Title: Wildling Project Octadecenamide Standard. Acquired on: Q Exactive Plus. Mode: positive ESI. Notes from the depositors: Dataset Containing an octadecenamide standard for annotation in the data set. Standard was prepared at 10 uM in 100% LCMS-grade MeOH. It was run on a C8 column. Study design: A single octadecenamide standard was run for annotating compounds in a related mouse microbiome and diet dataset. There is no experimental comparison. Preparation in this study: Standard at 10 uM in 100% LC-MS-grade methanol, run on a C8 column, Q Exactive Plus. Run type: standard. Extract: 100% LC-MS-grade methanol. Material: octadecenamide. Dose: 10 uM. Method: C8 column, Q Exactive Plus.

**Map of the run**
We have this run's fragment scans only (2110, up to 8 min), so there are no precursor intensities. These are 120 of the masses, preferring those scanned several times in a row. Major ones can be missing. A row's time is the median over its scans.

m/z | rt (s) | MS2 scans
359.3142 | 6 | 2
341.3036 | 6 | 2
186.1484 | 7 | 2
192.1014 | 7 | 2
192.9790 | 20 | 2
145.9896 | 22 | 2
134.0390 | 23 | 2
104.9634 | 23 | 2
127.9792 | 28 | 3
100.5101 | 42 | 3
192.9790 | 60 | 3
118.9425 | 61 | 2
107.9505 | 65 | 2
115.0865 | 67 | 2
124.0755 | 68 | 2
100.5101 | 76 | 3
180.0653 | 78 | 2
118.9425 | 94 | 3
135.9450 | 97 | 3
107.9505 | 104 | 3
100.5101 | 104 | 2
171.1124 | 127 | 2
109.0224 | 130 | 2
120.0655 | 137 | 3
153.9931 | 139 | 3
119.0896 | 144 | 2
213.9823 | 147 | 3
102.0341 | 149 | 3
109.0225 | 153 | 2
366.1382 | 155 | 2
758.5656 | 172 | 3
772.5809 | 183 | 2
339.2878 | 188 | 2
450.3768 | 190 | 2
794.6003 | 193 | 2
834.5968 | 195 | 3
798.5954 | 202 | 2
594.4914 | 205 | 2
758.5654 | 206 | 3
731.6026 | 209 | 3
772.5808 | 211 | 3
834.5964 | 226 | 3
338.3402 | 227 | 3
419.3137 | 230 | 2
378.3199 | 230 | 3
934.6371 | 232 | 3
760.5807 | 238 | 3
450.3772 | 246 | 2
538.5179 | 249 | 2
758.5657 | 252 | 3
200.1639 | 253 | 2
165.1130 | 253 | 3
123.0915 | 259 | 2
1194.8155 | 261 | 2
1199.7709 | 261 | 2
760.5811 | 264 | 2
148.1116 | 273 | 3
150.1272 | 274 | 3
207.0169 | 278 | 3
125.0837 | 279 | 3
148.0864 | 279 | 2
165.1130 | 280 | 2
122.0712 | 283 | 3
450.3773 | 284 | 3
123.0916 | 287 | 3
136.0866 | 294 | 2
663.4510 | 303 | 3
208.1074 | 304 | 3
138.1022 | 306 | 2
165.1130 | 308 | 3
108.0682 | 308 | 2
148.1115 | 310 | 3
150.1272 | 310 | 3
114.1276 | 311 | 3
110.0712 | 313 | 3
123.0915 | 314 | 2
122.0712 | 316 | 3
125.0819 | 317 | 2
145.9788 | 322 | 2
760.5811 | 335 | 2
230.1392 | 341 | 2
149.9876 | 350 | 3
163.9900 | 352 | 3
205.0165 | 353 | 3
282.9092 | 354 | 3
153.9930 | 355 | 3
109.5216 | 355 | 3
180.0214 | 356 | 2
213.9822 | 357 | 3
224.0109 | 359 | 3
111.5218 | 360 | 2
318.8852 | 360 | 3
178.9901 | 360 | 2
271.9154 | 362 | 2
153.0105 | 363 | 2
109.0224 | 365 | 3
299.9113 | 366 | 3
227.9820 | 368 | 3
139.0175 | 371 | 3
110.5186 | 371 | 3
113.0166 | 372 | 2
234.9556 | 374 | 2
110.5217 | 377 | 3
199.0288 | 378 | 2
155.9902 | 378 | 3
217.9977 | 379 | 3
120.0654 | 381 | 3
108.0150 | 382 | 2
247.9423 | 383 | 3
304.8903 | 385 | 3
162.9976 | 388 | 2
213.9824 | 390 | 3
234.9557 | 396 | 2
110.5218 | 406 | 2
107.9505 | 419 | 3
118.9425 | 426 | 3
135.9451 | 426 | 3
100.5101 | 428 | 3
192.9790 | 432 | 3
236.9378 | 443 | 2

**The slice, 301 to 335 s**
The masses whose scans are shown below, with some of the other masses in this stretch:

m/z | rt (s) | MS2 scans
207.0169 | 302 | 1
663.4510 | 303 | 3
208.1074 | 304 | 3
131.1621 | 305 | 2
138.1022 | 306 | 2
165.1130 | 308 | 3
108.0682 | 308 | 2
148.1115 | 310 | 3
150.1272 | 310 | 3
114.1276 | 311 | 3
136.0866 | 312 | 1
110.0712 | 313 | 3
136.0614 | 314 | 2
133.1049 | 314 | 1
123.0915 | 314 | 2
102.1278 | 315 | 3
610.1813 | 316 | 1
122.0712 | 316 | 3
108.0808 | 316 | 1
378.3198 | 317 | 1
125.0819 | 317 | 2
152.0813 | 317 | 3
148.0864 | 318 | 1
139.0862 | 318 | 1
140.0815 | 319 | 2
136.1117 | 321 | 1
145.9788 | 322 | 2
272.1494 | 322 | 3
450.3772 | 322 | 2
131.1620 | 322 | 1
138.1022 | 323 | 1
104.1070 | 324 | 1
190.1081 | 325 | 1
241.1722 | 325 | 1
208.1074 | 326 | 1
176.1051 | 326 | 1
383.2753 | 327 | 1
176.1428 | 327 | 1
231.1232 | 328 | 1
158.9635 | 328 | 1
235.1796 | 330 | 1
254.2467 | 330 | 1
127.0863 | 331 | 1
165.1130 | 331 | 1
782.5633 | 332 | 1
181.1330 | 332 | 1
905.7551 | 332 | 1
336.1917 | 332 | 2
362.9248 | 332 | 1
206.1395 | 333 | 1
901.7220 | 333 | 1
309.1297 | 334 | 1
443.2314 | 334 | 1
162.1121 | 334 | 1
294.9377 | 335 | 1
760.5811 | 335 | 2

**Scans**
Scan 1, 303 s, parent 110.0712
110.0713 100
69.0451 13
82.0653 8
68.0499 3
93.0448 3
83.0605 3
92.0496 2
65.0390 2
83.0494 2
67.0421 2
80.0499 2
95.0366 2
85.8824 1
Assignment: Composition C5H8N3+; not identified further. (p = 1.00).
Peak formulas, by exact mass: 110.0713 precursor; 93.0448 C5H5N2+; 83.0605 C4H7N2+; 69.0451 C3H5N2+; 68.0499 C4H6N+

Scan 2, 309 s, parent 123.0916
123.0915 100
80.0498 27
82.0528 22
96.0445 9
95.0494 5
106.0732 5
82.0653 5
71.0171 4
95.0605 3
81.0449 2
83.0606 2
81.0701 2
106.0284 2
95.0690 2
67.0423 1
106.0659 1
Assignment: C7H11N2+; most likely C7H10N2 as [M+H]+. No structure assigned. (p = 0.74).
Peak formulas, by exact mass: 123.0915 precursor; 106.0659 C7H8N+; 95.0605 C5H7N2+; 83.0606 C4H7N2+; 82.0653 C5H8N+; 81.0701 C6H9+; 81.0449 C4H5N2+; 80.0498 C5H6N+

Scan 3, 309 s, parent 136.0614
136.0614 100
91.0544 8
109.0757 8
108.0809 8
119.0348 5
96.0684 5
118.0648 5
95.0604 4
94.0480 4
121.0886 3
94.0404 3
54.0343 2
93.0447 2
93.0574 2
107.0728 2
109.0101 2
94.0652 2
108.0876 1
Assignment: Best ion formula, uncertain: C5H6N5+.

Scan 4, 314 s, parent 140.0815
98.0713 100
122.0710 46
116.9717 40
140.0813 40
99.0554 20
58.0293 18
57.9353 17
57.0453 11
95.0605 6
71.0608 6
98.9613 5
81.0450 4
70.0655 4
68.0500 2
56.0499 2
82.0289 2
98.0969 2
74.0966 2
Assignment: C6H10N3O+; most likely C6H9N3O as [M+H]+. No structure assigned. (p = 0.84).
Peak formulas, by exact mass: 140.0813 precursor; 122.0710 C6H8N3+; 99.0554 C4H7N2O+; 98.0713 C4H8N3+; 95.0605 C5H7N2+; 81.0450 C4H5N2+; 71.0608 C3H7N2+; 58.0293 C2H4NO+; 57.0453 C2H5N2+

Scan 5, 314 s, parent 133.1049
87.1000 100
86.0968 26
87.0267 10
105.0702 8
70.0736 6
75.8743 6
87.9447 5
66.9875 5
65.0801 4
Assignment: Mass differences fit CH2O2 to 87.1000.

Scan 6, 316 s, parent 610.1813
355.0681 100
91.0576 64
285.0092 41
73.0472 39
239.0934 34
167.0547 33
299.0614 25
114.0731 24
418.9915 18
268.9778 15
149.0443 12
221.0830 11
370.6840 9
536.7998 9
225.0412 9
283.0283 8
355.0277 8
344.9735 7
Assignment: Likely siloxane background ion. (p = 0.95)

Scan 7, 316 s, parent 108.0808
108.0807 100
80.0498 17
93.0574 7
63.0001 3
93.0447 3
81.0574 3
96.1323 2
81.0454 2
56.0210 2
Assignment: Composition C7H10N+; not identified further. (p = 1.00).
Candidates for C7H9N [M+H]+, with the chance of each: 3-ethylpyridine, CCc1cccnc1 0.14; none of these 0.86
Peak formulas, by exact mass: 108.0807 precursor; 93.0574 C6H7N+•; 80.0498 C5H6N+

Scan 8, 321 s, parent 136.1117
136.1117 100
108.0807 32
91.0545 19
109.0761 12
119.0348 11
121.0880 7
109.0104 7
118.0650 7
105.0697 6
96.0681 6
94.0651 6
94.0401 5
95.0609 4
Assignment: Best ion formula, uncertain: C9H14N+. The call may need more than this one scan. (p = 0.79).
Peak formulas, by exact mass: 136.1117 precursor; 121.0880 C8H11N+•; 108.0807 C7H10N+; 105.0697 C8H9+; 94.0651 C6H8N+; 91.0545 C7H7+

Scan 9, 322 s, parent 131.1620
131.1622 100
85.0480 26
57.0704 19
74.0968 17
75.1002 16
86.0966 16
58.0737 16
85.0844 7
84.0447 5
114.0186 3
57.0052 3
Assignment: Mass differences fit C4H8 to 75.1002.

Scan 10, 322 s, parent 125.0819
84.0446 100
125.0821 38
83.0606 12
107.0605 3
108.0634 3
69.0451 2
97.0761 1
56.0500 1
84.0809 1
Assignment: By mass alone: 84.0446 C4H6NO+, 83.0606 C4H7N2+. Possible markers: 84.0446 (glutamate or glutamine fragment).

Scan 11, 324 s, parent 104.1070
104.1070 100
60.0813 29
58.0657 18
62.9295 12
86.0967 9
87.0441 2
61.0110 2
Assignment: [M]+ of C5H14NO, probably Choline, C[N+](C)(C)CCO. (p = 0.84). Likely class: Organonitrogen compounds.
Candidates for C5H14NO [M]+, with the chance of each: Choline, C[N+](C)(C)CCO 0.84; none of these 0.16
Peak formulas, by exact mass: 104.1070 precursor; 86.0967 C5H12N+; 60.0813 C3H10N+ protonated trimethylamine; 58.0657 C3H8N+ dimethyliminium

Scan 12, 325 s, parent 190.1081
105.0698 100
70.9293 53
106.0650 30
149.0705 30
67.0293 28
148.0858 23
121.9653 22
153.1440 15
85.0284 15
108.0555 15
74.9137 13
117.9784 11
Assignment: Best ion formula, uncertain: C9H12N5+. (p = 0.54).
Peak formulas, by exact mass: 149.0705 C6H7N5+•; 148.0858 C8H10N3+; 108.0555 C5H6N3+; 106.0650 C7H8N+; 67.0293 C3H3N2+

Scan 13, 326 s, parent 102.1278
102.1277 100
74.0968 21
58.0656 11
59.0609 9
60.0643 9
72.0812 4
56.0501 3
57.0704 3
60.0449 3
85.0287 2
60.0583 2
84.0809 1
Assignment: [M+H]+ of C6H15N; best candidate, uncertain: Triethylamine, CCN(CC)CC. (p = 0.69).
Candidates for C6H15N [M+H]+, with the chance of each: Triethylamine, CCN(CC)CC 0.69; hexylamine, CCCCCCN 0.14; none of these 0.17
Peak formulas, by exact mass: 102.1277 precursor; 74.0968 C4H12N+; 72.0812 C4H10N+; 58.0656 C3H8N+; 57.0704 C4H9+

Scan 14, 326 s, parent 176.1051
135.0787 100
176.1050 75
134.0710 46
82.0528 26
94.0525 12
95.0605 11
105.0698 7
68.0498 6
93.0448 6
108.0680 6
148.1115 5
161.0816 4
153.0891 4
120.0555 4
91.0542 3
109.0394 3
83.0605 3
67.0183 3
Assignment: By mass alone: 134.0710 C7H8N3+, 105.0698 C8H9+, 68.0498 C4H6N+.

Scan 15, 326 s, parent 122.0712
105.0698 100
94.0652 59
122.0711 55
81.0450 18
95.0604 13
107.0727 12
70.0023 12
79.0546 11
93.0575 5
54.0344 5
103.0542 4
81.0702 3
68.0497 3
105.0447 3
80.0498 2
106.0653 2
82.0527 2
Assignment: Composition C6H8N3+; not identified further. Possibly formed in the source.

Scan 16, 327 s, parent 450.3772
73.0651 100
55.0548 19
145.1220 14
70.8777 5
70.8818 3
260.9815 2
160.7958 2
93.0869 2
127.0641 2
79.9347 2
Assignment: C24H52NO6+; most likely C24H48O6 as [M+NH4]+. No structure assigned. (p = 0.82).
Candidates for C24H48O6 [M+NH4]+, with the chance of each: 1,6,11,16,21,26-hexaoxacyclotriacontane, C1CCOCCCCOCCCCOCCCCOCCCCOCCCCOC1 0.48; none of these 0.52
Peak formulas, by exact mass: 145.1220 C8H17O2+; 73.0651 C4H9O+; 55.0548 C4H7+

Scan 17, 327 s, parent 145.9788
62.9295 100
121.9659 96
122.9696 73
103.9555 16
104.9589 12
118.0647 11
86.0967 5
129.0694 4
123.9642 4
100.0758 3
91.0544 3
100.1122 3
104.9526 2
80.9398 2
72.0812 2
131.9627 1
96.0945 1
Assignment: Likely inorganic or metal-containing ion. (p = 0.80)

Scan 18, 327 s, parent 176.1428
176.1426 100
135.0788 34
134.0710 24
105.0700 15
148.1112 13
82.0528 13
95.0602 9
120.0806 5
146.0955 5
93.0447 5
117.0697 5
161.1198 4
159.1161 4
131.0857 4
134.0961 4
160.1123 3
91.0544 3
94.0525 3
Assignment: Composition C12H18N+; not identified further. This ion alone may not settle the call.

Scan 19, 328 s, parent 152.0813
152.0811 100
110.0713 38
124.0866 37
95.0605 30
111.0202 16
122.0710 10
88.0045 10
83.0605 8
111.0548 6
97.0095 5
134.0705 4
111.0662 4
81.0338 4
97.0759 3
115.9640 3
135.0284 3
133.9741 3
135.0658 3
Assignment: Composition C7H10N3O+; not identified further. (p = 0.99).
Peak formulas, by exact mass: 152.0811 precursor; 134.0705 C7H8N3+; 124.0866 C6H10N3+; 122.0710 C6H8N3+; 111.0548 C5H7N2O+; 110.0713 C5H8N3+; 97.0759 C5H9N2+; 95.0605 C5H7N2+; 83.0605 C4H7N2+; 81.0338 C5H5O+

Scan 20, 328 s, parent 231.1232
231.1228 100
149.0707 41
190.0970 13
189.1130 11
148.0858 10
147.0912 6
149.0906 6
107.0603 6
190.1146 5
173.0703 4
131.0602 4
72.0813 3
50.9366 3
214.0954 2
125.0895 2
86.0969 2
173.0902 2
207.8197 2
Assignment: Composition C12H15N4O+; not identified further. (p = 1.00).
Peak formulas, by exact mass: 231.1228 precursor; 190.0970 C10H12N3O+; 189.1130 C10H13N4+; 173.0703 C10H9N2O+; 149.0707 C8H9N2O+; 148.0858 C8H10N3+; 147.0912 C9H11N2+; 131.0602 C8H7N2+; 107.0603 C6H7N2+; 72.0813 C4H10N+

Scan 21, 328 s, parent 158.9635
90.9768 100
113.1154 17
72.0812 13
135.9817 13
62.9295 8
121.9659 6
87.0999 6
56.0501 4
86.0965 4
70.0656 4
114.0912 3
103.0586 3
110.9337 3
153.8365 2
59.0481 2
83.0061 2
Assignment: Likely salt cluster ion. (p = 0.80)

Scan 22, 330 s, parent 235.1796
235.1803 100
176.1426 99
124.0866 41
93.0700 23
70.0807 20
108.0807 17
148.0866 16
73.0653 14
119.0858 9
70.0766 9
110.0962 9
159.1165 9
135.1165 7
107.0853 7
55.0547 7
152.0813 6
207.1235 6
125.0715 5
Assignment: Best ion formula, uncertain: C14H23N2O+. (p = 0.55).
Peak formulas, by exact mass: 235.1803 precursor; 176.1426 C12H18N+; 159.1165 C12H15+; 135.1165 C10H15+; 125.0715 C6H9N2O+; 119.0858 C9H11+; 110.0962 C7H12N+; 108.0807 C7H10N+; 107.0853 C8H11+; 93.0700 C7H9+; 73.0653 C4H9O+; 55.0547 C4H7+

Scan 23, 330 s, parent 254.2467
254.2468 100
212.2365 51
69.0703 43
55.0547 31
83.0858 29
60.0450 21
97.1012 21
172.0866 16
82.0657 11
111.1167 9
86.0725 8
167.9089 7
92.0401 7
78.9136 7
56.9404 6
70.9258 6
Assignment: Composition C16H32NO+; not identified further. (p = 1.00).
Peak formulas, by exact mass: 254.2468 precursor; 212.2365 C14H30N+; 111.1167 C8H15+; 97.1012 C7H13+; 83.0858 C6H11+; 82.0657 C5H8N+; 69.0703 C5H9+; 60.0450 C2H6NO+; 55.0547 C4H7+

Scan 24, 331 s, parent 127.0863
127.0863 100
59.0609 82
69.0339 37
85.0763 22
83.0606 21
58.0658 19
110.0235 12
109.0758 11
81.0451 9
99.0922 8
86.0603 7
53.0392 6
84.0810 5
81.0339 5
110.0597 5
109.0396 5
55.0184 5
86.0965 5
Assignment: Composition C6H11N2O+; not identified further. (p = 1.00).
Peak formulas, by exact mass: 127.0863 precursor; 110.0597 C6H8NO+; 109.0758 C6H9N2+; 99.0922 C5H11N2+; 86.0603 C4H8NO+; 85.0763 C4H9N2+; 84.0810 C5H10N+; 83.0606 C4H7N2+; 81.0451 C4H5N2+; 81.0339 C5H5O+; 69.0339 C4H5O+; 59.0609 C2H7N2+; 58.0658 C3H8N+; 55.0184 C3H3O+; 53.0392 C4H5+

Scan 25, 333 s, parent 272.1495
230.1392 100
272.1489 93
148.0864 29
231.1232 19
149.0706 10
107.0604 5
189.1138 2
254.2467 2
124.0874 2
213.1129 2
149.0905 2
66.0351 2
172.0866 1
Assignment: Composition C14H18N5O+; not identified further. This ion alone may not settle the call. (p = 0.98).
Peak formulas, by exact mass: 272.1489 precursor; 231.1232 C12H15N4O+; 230.1392 C12H16N5+; 149.0706 C8H9N2O+; 148.0864 C8H10N3+; 107.0604 C6H7N2+

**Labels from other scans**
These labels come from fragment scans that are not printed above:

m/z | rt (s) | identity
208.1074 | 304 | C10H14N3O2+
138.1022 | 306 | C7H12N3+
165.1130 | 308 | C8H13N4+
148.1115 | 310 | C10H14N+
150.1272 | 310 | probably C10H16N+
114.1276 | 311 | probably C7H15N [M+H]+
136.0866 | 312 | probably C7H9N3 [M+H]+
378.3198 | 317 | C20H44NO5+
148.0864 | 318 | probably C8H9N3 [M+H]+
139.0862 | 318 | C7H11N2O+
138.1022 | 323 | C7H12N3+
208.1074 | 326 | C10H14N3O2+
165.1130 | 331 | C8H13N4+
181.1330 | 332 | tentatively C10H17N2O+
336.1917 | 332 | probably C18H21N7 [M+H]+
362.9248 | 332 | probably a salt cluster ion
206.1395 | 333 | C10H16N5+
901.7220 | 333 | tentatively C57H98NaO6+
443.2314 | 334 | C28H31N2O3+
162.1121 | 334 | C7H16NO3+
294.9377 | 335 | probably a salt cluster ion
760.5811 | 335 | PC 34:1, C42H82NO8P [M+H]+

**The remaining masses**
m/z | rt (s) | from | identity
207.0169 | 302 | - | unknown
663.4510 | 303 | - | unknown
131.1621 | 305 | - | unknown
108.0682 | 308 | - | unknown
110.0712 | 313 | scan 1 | C5H8N3+
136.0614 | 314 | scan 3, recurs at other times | tentatively C5H6N5+ (perhaps background, or a peak's tail)
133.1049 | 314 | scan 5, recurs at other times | unknown (perhaps background, or a peak's tail)
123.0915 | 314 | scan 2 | probably C7H10N2 [M+H]+
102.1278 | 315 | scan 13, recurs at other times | tentatively Triethylamine, C6H15N [M+H]+, usually a lab contaminant (perhaps background, or a peak's tail)
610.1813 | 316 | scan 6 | probably a siloxane background ion
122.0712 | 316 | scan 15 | probably C6H8N3+
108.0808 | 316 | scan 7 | C7H10N+
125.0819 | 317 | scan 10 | unknown
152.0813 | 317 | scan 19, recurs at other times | C7H10N3O+ (perhaps background, or a peak's tail)
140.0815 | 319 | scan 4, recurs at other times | probably C6H9N3O [M+H]+ (perhaps background, or a peak's tail)
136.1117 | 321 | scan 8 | tentatively C9H14N+
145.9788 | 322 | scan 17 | probably an inorganic or metal-containing ion
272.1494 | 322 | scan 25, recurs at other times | probably C14H18N5O+ (perhaps background, or a peak's tail)
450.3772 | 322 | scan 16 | probably C24H48O6 [M+NH4]+
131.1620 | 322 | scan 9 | unknown
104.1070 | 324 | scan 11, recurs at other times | likely Choline, C5H14NO [M]+ (perhaps background, or a peak's tail)
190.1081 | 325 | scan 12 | tentatively C9H12N5+
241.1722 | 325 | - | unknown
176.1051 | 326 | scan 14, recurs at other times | unknown (perhaps background, or a peak's tail)
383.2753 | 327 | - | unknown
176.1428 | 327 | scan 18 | probably C12H18N+
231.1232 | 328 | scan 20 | C12H15N4O+
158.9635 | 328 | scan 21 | probably a salt cluster ion
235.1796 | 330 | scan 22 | tentatively C14H23N2O+
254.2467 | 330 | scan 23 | C16H32NO+
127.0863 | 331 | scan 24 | C6H11N2O+
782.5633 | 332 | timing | probably [M+Na]+ of the molecule that gives 760.5811 (PC 34:1)
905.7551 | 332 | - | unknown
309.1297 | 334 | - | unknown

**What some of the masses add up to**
- At 335 s, 2 masses probably come from one molecule, PC 34:1 (C42H82NO8P): 760.5811 [M+H]+ and 782.5633 [M+Na]+.